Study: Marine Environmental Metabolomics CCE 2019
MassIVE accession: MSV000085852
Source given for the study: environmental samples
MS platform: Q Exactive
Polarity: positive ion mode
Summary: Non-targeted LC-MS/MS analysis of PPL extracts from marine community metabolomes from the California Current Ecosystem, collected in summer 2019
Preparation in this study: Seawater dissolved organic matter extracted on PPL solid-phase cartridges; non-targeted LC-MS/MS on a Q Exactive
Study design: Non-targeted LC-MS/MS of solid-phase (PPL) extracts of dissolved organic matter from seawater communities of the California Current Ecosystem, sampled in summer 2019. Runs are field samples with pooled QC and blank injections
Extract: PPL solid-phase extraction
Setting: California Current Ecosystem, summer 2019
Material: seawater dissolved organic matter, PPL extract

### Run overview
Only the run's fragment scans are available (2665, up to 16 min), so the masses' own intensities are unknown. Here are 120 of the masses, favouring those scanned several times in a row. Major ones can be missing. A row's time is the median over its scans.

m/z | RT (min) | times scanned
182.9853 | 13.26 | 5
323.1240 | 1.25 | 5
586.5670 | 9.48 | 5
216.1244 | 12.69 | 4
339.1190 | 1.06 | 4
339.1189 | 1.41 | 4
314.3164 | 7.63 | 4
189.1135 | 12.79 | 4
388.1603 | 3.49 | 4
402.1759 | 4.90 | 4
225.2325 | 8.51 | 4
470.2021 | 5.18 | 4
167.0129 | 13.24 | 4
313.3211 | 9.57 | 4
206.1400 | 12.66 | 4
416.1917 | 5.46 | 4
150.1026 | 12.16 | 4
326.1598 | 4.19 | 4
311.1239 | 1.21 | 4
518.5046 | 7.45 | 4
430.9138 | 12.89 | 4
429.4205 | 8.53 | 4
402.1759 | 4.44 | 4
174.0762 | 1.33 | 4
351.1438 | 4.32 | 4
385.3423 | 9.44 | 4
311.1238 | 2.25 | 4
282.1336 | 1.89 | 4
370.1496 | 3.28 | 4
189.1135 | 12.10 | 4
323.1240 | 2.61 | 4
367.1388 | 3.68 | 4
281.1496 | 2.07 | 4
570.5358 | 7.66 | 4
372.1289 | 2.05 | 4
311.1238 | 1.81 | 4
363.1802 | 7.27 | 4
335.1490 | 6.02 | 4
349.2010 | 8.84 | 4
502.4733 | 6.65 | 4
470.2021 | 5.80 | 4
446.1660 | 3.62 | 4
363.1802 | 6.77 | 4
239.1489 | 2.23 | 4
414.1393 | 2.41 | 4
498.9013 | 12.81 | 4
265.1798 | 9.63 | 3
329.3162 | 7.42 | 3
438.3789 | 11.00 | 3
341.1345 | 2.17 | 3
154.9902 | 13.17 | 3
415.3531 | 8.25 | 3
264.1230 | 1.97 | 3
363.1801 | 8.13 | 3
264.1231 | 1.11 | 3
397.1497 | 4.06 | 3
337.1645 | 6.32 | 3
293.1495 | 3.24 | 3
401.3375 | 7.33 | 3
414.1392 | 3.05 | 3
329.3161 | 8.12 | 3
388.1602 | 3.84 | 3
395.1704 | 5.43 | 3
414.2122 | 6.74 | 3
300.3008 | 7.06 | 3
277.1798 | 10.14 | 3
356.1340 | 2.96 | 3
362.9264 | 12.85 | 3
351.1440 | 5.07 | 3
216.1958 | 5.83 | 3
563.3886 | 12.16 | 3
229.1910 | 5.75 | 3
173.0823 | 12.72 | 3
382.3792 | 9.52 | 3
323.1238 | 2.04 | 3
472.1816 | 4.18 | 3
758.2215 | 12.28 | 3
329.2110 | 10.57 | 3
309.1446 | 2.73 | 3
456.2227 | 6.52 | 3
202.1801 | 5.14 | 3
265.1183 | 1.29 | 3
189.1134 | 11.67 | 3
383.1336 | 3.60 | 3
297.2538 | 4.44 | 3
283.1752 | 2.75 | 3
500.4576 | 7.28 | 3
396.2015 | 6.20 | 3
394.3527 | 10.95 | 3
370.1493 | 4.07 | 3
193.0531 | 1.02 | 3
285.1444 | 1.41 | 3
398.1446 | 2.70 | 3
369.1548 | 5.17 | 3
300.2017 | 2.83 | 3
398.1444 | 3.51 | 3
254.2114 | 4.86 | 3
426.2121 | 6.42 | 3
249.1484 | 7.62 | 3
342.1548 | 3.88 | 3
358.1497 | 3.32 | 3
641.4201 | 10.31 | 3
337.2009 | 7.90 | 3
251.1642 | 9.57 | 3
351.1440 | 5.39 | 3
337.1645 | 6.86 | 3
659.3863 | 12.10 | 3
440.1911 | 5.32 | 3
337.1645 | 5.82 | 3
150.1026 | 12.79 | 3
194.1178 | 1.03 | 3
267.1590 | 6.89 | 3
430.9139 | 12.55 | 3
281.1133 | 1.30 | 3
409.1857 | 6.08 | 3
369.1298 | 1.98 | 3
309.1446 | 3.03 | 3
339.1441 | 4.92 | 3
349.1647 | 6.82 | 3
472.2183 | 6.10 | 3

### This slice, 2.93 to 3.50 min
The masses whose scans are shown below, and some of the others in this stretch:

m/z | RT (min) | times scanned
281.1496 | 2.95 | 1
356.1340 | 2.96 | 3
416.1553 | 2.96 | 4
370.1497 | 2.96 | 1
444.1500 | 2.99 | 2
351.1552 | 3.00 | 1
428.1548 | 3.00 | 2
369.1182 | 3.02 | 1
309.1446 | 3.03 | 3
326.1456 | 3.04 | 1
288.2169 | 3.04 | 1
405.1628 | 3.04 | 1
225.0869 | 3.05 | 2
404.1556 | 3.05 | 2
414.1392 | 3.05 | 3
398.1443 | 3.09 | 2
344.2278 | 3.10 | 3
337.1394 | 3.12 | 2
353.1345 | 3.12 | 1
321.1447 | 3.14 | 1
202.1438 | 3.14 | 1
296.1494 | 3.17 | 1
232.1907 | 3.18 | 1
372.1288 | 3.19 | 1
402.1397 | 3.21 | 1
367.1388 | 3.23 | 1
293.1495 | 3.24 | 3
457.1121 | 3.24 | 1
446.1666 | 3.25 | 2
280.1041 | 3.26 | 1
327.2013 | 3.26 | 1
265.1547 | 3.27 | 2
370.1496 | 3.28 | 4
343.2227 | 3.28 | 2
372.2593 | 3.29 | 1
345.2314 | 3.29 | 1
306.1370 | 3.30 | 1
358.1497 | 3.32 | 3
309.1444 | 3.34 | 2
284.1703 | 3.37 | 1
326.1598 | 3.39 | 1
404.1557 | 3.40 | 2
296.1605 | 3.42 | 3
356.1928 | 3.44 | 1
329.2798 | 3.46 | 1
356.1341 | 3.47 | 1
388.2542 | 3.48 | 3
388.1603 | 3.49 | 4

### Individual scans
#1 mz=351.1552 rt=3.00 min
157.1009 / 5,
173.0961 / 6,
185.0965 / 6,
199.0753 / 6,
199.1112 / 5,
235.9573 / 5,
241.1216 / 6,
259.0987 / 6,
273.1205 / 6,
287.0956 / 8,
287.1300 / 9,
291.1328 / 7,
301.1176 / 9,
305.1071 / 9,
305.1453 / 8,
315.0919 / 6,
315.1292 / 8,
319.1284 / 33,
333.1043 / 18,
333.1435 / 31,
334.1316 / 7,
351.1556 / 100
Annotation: Best ion formula, uncertain: C17H23N2O6+.

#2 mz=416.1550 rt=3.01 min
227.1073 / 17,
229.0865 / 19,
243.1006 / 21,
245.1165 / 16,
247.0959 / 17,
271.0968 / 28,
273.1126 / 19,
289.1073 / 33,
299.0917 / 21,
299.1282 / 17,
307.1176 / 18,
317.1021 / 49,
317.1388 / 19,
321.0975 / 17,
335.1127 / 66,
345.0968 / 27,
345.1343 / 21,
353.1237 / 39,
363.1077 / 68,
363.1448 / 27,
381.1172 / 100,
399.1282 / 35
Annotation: Likely formula C18H22O10 ([M+NH4]+, ion C18H26NO10+).
Peaks: m/z 227.1073 C15H15O2+ | m/z 271.0968 C16H15O4+ | m/z 273.1126 C16H17O4+ | m/z 289.1073 C16H17O5+ | m/z 299.0917 C17H15O5+ | m/z 307.1176 C16H19O6+ | m/z 317.1021 C17H17O6+ | m/z 321.0975 C16H17O7+ | m/z 335.1127 C17H19O7+ | m/z 353.1237 C17H21O8+ loss of CH5NO2 | m/z 363.1077 C18H19O8+ loss of 2 H2O + NH3

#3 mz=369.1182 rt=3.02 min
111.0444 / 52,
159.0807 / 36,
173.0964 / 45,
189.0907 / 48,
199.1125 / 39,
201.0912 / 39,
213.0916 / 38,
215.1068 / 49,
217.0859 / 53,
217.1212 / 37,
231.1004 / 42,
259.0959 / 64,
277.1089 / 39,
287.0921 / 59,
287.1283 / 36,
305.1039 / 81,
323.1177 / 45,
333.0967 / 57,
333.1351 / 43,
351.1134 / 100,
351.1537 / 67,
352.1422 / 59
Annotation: Best ion formula, uncertain: C17H21O9+.

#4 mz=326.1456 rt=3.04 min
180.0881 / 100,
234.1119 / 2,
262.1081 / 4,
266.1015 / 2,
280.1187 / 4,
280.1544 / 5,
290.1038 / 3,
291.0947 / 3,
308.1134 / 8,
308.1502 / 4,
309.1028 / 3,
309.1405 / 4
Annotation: Precursor loses C6H10O4 to 180.0881. No formula scored well. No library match.

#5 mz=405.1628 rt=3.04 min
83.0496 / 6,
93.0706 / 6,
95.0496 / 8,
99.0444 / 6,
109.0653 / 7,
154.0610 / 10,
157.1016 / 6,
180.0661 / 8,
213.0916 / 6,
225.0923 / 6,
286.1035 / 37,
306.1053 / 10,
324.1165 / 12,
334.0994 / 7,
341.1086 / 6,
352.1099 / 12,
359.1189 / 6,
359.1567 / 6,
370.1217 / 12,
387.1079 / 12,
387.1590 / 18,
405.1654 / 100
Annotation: By mass alone: 157.1016 C12H13+, 109.0653 C7H9O+, 99.0444 C5H7O2+, 95.0496 C6H7O+, 93.0706 C7H9+, 83.0496 C5H7O+. No formula scored well. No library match.

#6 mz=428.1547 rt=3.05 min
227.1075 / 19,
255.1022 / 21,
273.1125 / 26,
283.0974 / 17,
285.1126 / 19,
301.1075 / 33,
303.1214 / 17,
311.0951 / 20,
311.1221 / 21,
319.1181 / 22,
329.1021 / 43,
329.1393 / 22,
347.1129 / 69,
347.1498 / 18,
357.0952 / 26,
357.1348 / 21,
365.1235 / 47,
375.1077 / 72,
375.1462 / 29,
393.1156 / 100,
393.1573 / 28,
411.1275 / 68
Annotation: Composition C19H26NO10+; not identified further.
Peaks: m/z 227.1075 C15H15O2+ | m/z 255.1022 C16H15O3+ | m/z 273.1125 C16H17O4+ | m/z 283.0974 C17H15O4+ | m/z 285.1126 C17H17O4+ | m/z 301.1075 C17H17O5+ | m/z 319.1181 C17H19O6+ | m/z 329.1021 C18H17O6+ | m/z 347.1129 C18H19O7+ | m/z 365.1235 C18H21O8+ loss of CH5NO2 | m/z 375.1077 C19H19O8+ loss of 2 H2O + NH3

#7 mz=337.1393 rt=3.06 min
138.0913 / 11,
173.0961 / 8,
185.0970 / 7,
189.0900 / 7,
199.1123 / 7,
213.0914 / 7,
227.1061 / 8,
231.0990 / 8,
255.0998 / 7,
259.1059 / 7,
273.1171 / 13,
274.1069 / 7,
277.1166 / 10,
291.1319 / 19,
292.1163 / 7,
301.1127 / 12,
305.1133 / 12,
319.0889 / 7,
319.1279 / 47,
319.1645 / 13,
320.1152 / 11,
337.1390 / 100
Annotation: Composition C16H21N2O6+; not identified further. A better scan would help confirm this.

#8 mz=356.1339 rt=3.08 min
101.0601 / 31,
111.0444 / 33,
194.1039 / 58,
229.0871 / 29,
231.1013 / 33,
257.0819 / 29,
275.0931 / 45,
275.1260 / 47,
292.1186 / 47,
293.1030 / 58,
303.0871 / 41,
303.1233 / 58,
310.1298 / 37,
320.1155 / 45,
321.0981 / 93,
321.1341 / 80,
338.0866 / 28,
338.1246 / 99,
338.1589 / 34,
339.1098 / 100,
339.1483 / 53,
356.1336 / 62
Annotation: Best ion formula, uncertain: C16H22NO8+.
Peaks: m/z 101.0601 C5H9O2+ | m/z 111.0444 C6H7O2+ | m/z 194.1039 C7H16NO5+ | m/z 229.0871 C14H13O3+ | m/z 231.1013 C14H15O3+ | m/z 257.0819 C15H13O4+ | m/z 275.0931 C15H15O5+ | m/z 292.1186 C15H18NO5+ loss of CH2O2 + H2O | m/z 293.1030 C15H17O6+ loss of CH5NO2 | m/z 303.0871 C16H15O6+ loss of 2 H2O + NH3 | m/z 310.1298 C15H20NO6+ loss of CH2O2 | m/z 321.0981 C16H17O7+ loss of H2O + NH3 | m/z 338.1246 C16H20NO7+ loss of H2O | m/z 356.1336 precursor

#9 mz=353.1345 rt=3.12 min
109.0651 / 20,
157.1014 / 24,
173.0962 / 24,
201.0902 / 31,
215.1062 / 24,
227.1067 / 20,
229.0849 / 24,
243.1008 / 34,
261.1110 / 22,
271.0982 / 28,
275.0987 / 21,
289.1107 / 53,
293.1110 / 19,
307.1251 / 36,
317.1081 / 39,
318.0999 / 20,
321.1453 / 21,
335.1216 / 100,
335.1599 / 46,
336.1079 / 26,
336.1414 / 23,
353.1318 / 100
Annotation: Best ion formula, uncertain: C16H21N2O7+. A better scan would help confirm this.

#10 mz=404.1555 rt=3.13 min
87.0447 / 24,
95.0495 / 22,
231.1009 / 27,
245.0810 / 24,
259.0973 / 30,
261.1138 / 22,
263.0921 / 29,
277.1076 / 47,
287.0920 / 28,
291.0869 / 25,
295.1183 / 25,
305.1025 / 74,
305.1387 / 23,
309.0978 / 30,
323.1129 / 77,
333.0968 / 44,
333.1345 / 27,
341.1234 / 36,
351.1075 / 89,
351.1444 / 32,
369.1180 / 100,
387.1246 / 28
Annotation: Likely formula C17H22O10 ([M+NH4]+, ion C17H26NO10+).
Peaks: m/z 87.0447 C4H7O2+ | m/z 95.0495 C6H7O+ | m/z 245.0810 C14H13O4+ | m/z 259.0973 C15H15O4+ | m/z 261.1138 C15H17O4+ | m/z 263.0921 C14H15O5+ | m/z 277.1076 C15H17O5+ | m/z 287.0920 C16H15O5+ | m/z 291.0869 C15H15O6+ | m/z 295.1183 C15H19O6+ | m/z 305.1025 C16H17O6+ | m/z 309.0978 C15H17O7+ | m/z 323.1129 C16H19O7+ | m/z 341.1234 C16H21O8+ loss of CH5NO2 | m/z 351.1075 C17H19O8+ loss of 2 H2O + NH3

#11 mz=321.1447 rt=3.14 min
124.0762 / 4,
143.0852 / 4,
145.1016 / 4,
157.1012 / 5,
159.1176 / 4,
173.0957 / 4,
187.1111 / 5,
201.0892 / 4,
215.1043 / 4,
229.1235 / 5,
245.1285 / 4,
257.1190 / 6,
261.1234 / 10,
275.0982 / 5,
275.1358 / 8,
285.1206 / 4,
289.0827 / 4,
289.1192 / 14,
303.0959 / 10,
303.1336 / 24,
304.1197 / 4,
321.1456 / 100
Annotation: Composition C16H21N2O5+; not identified further.
Peaks: m/z 124.0762 C7H10NO+ | m/z 143.0852 C11H11+ | m/z 157.1012 C12H13+ | m/z 159.1176 C12H15+ | m/z 173.0957 C12H13O+ | m/z 215.1043 C9H15N2O4+ | m/z 229.1235 C15H17O2+ loss of CH4N2O3 | m/z 245.1285 C14H17N2O2+ loss of C2H4O3 | m/z 261.1234 C14H17N2O3+ loss of C2H4O2 | m/z 289.1192 C15H17N2O4+ loss of CH4O | m/z 304.1197 C16H18NO5+ loss of NH3 | m/z 321.1456 precursor

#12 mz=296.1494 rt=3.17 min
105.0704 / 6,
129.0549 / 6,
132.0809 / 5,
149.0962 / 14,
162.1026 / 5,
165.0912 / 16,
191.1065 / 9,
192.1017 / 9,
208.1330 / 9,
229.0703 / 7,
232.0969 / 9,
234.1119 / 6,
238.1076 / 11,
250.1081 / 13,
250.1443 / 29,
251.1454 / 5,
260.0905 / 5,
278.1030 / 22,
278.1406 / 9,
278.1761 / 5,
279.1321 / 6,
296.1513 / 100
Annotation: Likely formula C15H21NO5 ([M+H]+, ion C15H22NO5+).
Peaks: m/z 105.0704 C8H9+ | m/z 129.0549 C6H9O3+ | m/z 132.0809 C9H10N+ | m/z 149.0962 C10H13O+ | m/z 165.0912 C10H13O2+ | m/z 191.1065 C12H15O2+ | m/z 192.1017 C11H14NO2+ | m/z 208.1330 C12H18NO2+ loss of C3H4O3 | m/z 232.0969 C13H14NO3+ | m/z 238.1076 C12H16NO4+ loss of C3H6O | m/z 250.1081 C13H16NO4+ loss of C2H6O | m/z 250.1443 C14H20NO3+ loss of CH2O2 | m/z 296.1513 precursor

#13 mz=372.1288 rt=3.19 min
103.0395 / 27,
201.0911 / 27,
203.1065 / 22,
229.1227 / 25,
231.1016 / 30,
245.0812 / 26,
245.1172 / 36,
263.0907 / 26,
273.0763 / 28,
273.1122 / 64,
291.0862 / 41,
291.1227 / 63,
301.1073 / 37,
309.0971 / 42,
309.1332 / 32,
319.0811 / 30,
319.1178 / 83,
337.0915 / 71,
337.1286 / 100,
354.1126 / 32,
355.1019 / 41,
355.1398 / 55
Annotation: Composition C16H22NO9+; not identified further.

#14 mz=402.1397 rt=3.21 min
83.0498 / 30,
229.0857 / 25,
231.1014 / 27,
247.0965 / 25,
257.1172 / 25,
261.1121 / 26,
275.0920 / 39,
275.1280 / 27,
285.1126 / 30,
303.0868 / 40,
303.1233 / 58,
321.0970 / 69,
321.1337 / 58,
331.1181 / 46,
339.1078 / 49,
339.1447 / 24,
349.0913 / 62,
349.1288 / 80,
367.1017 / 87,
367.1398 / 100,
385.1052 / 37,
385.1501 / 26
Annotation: Likely formula C17H20O10 ([M+NH4]+, ion C17H24NO10+).

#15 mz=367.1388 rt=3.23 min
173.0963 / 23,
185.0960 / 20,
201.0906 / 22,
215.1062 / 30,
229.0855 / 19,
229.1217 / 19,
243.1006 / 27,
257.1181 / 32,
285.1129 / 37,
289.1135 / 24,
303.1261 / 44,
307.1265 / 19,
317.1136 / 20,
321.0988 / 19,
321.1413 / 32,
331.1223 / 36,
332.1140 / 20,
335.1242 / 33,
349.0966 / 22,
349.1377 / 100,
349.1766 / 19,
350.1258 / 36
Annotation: Precursor loses C2H6O to 321.0988. By mass alone: 173.0963 C12H13O+. No formula scored well. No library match.

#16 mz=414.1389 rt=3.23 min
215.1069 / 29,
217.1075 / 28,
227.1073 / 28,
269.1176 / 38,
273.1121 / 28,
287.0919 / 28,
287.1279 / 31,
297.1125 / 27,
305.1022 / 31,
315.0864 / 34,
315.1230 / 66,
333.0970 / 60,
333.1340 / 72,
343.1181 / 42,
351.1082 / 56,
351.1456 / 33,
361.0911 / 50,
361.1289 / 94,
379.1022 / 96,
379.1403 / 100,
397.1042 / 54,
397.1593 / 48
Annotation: Composition C18H24NO10+; not identified further.

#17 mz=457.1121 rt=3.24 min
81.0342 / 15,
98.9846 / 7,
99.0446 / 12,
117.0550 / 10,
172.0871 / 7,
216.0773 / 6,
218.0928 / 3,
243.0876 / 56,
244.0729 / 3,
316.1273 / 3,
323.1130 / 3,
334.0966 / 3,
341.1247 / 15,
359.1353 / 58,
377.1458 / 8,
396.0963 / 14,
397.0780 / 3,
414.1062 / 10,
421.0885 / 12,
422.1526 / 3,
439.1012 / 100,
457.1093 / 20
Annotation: Likely flavin mononucleotide, Cc1cc2nc3c(O)nc(=O)nc-3n(CC(O)C(O)C(O)COP(=O)(O)O)c2cc1C (C17H21N4O9P, [M+H]+).
Peaks: m/z 81.0342 C5H5O+ | m/z 98.9846 H4O4P+ | m/z 99.0446 C5H7O2+ | m/z 117.0550 C5H9O3+ | m/z 172.0871 C10H10N3+ | m/z 216.0773 C11H10N3O2+ | m/z 359.1353 C17H19N4O5+ from *CC(O)C(O)C(O)Cn1c2nc(=O)nc(O)c-2nc2cc(C)c(C)cc21 | m/z 377.1458 C17H21N4O6+ loss of HPO3 | m/z 396.0963 C16H19N3O7P+ loss of CH3NO2 | m/z 414.1062 C16H21N3O8P+ loss of HNCO | m/z 457.1093 precursor
Ranked candidates for C17H21N4O9P [M+H]+: flavin mononucleotide, Cc1cc2nc3c(O)nc(=O)nc-3n(CC(O)C(O)C(O)COP(=O)(O)O)c2cc1C: 87% | Cc1cc2nc3c(=O)[nH]c(=O)nc-3n(CC(O)C(OP(=O)(O)O)C(O)CO)c2cc1C: 3% | not listed: 10%

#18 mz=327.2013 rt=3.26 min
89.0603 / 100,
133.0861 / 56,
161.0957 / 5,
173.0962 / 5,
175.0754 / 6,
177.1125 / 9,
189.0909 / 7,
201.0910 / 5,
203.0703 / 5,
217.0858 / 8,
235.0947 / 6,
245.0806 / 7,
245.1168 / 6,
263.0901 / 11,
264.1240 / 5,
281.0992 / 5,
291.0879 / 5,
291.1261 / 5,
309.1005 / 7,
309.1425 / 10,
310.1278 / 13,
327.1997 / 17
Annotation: [M+H]+ of C14H30O8; a weak lead is heptaethylene glycol, OCCOCCOCCOCCOCCOCCOCCO or something close to it.
Peaks: m/z 89.0603 C4H9O2+ | m/z 133.0861 C6H13O3+ | m/z 161.0957 C11H13O+ | m/z 173.0962 C12H13O+ | m/z 175.0754 C11H11O2+ | m/z 177.1125 C8H17O4+ | m/z 327.1997 precursor
Ranked candidates for C14H30O8 [M+H]+: heptaethylene glycol, OCCOCCOCCOCCOCCOCCOCCO: 14% | not listed: 86%

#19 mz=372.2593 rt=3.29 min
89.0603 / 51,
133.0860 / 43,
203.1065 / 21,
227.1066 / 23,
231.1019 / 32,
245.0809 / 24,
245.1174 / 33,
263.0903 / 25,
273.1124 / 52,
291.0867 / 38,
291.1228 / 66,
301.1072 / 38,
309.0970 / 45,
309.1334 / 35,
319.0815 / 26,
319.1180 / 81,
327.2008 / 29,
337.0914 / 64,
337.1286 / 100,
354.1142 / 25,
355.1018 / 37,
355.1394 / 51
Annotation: Composition C16H38NO8+; not identified further. A better scan would help confirm this. Some main peaks are unassigned, so the spectrum may be mixed.

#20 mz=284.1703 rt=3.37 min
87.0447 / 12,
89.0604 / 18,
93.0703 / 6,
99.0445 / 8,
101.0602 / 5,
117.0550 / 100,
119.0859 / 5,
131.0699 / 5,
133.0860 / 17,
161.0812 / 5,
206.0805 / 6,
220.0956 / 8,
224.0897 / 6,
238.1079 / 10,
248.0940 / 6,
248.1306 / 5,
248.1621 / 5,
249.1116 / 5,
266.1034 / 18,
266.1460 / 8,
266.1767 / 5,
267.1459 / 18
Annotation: Likely formula C11H22O7 ([M+NH4]+, ion C11H26NO7+). Likely class: Carboxylic acids and derivatives.
Peaks: m/z 87.0447 C4H7O2+ | m/z 89.0604 C4H9O2+ | m/z 93.0703 C7H9+ | m/z 99.0445 C5H7O2+ | m/z 101.0602 C5H9O2+ | m/z 117.0550 C5H9O3+ | m/z 119.0859 C9H11+ | m/z 131.0699 C6H11O3+ | m/z 133.0860 C6H13O3+

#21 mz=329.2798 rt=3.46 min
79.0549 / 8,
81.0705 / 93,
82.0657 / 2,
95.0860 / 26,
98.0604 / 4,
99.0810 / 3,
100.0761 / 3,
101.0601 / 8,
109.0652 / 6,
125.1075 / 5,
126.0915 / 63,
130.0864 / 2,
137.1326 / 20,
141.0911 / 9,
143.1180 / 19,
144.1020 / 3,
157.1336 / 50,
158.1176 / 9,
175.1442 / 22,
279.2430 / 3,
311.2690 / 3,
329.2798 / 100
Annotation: Formula only (level 4): C18H36N2O3, [M+H]+.
Peaks: m/z 79.0549 C6H7+ | m/z 81.0705 C6H9+ | m/z 95.0860 C7H11+ | m/z 98.0604 C5H8NO+ | m/z 101.0601 C5H9O2+ | m/z 109.0652 C7H9O+ | m/z 125.1075 C7H13N2+ | m/z 126.0915 C7H12NO+ | m/z 137.1326 C10H17+ | m/z 141.0911 C8H13O2+ | m/z 143.1180 C7H15N2O+ | m/z 157.1336 C8H17N2O+ | m/z 158.1176 C8H16NO2+ | m/z 175.1442 C8H19N2O2+ | m/z 329.2798 precursor

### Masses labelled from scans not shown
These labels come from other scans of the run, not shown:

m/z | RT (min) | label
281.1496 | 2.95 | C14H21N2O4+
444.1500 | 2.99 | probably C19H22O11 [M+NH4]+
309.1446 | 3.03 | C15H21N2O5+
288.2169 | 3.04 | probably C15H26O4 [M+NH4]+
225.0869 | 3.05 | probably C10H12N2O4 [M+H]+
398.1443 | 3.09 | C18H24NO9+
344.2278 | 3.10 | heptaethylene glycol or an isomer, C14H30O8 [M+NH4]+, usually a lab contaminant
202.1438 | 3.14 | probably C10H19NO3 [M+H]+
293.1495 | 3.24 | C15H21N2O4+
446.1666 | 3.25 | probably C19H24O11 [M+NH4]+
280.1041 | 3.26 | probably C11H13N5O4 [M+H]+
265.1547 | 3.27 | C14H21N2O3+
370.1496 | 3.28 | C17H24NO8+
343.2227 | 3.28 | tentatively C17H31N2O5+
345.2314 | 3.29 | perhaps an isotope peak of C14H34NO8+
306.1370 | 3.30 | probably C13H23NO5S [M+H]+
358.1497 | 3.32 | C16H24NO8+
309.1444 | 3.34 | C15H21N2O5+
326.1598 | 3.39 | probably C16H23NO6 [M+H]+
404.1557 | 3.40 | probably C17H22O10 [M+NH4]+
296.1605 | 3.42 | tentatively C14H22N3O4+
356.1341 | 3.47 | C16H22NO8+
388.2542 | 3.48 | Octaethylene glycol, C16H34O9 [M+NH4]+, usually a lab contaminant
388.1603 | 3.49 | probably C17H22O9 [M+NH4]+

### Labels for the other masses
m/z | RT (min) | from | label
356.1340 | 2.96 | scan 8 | tentatively C16H22NO8+
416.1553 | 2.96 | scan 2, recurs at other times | probably C18H22O10 [M+NH4]+ (perhaps background, or a peak's tail)
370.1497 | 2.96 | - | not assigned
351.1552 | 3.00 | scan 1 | tentatively C17H23N2O6+
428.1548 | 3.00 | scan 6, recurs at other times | C19H26NO10+ (perhaps background, or a peak's tail)
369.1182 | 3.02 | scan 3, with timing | probably [M+H-H2O]+ of the molecule that gives 404.1556 (C17H22O10)
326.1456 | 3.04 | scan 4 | not assigned
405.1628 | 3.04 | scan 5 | not assigned
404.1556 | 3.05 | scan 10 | probably C17H22O10 [M+NH4]+
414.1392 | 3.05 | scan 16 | probably C18H24NO10+
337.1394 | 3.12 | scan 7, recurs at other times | probably C16H21N2O6+ (perhaps background, or a peak's tail)
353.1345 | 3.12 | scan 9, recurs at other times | tentatively C16H21N2O7+ (perhaps background, or a peak's tail)
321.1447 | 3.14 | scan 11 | C16H21N2O5+
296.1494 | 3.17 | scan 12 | probably C15H21NO5 [M+H]+
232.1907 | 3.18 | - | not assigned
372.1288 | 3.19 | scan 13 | probably C16H22NO9+
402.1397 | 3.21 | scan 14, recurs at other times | probably C17H20O10 [M+NH4]+ (perhaps background, or a peak's tail)
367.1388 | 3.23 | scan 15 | not assigned
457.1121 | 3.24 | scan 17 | likely flavin mononucleotide, C17H21N4O9P [M+H]+
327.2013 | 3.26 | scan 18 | tentatively heptaethylene glycol or an isomer, C14H30O8 [M+H]+, usually a lab contaminant
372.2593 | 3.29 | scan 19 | probably C16H38NO8+ (the spectrum may be mixed)
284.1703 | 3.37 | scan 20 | probably C11H22O7 [M+NH4]+
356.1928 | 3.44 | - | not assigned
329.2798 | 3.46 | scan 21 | probably C18H36N2O3 [M+H]+

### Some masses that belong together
- At 3.05 min, 2 masses probably come from one molecule, C17H22O10: 404.1556 [M+NH4]+ and 369.1182 [M+H-H2O]+.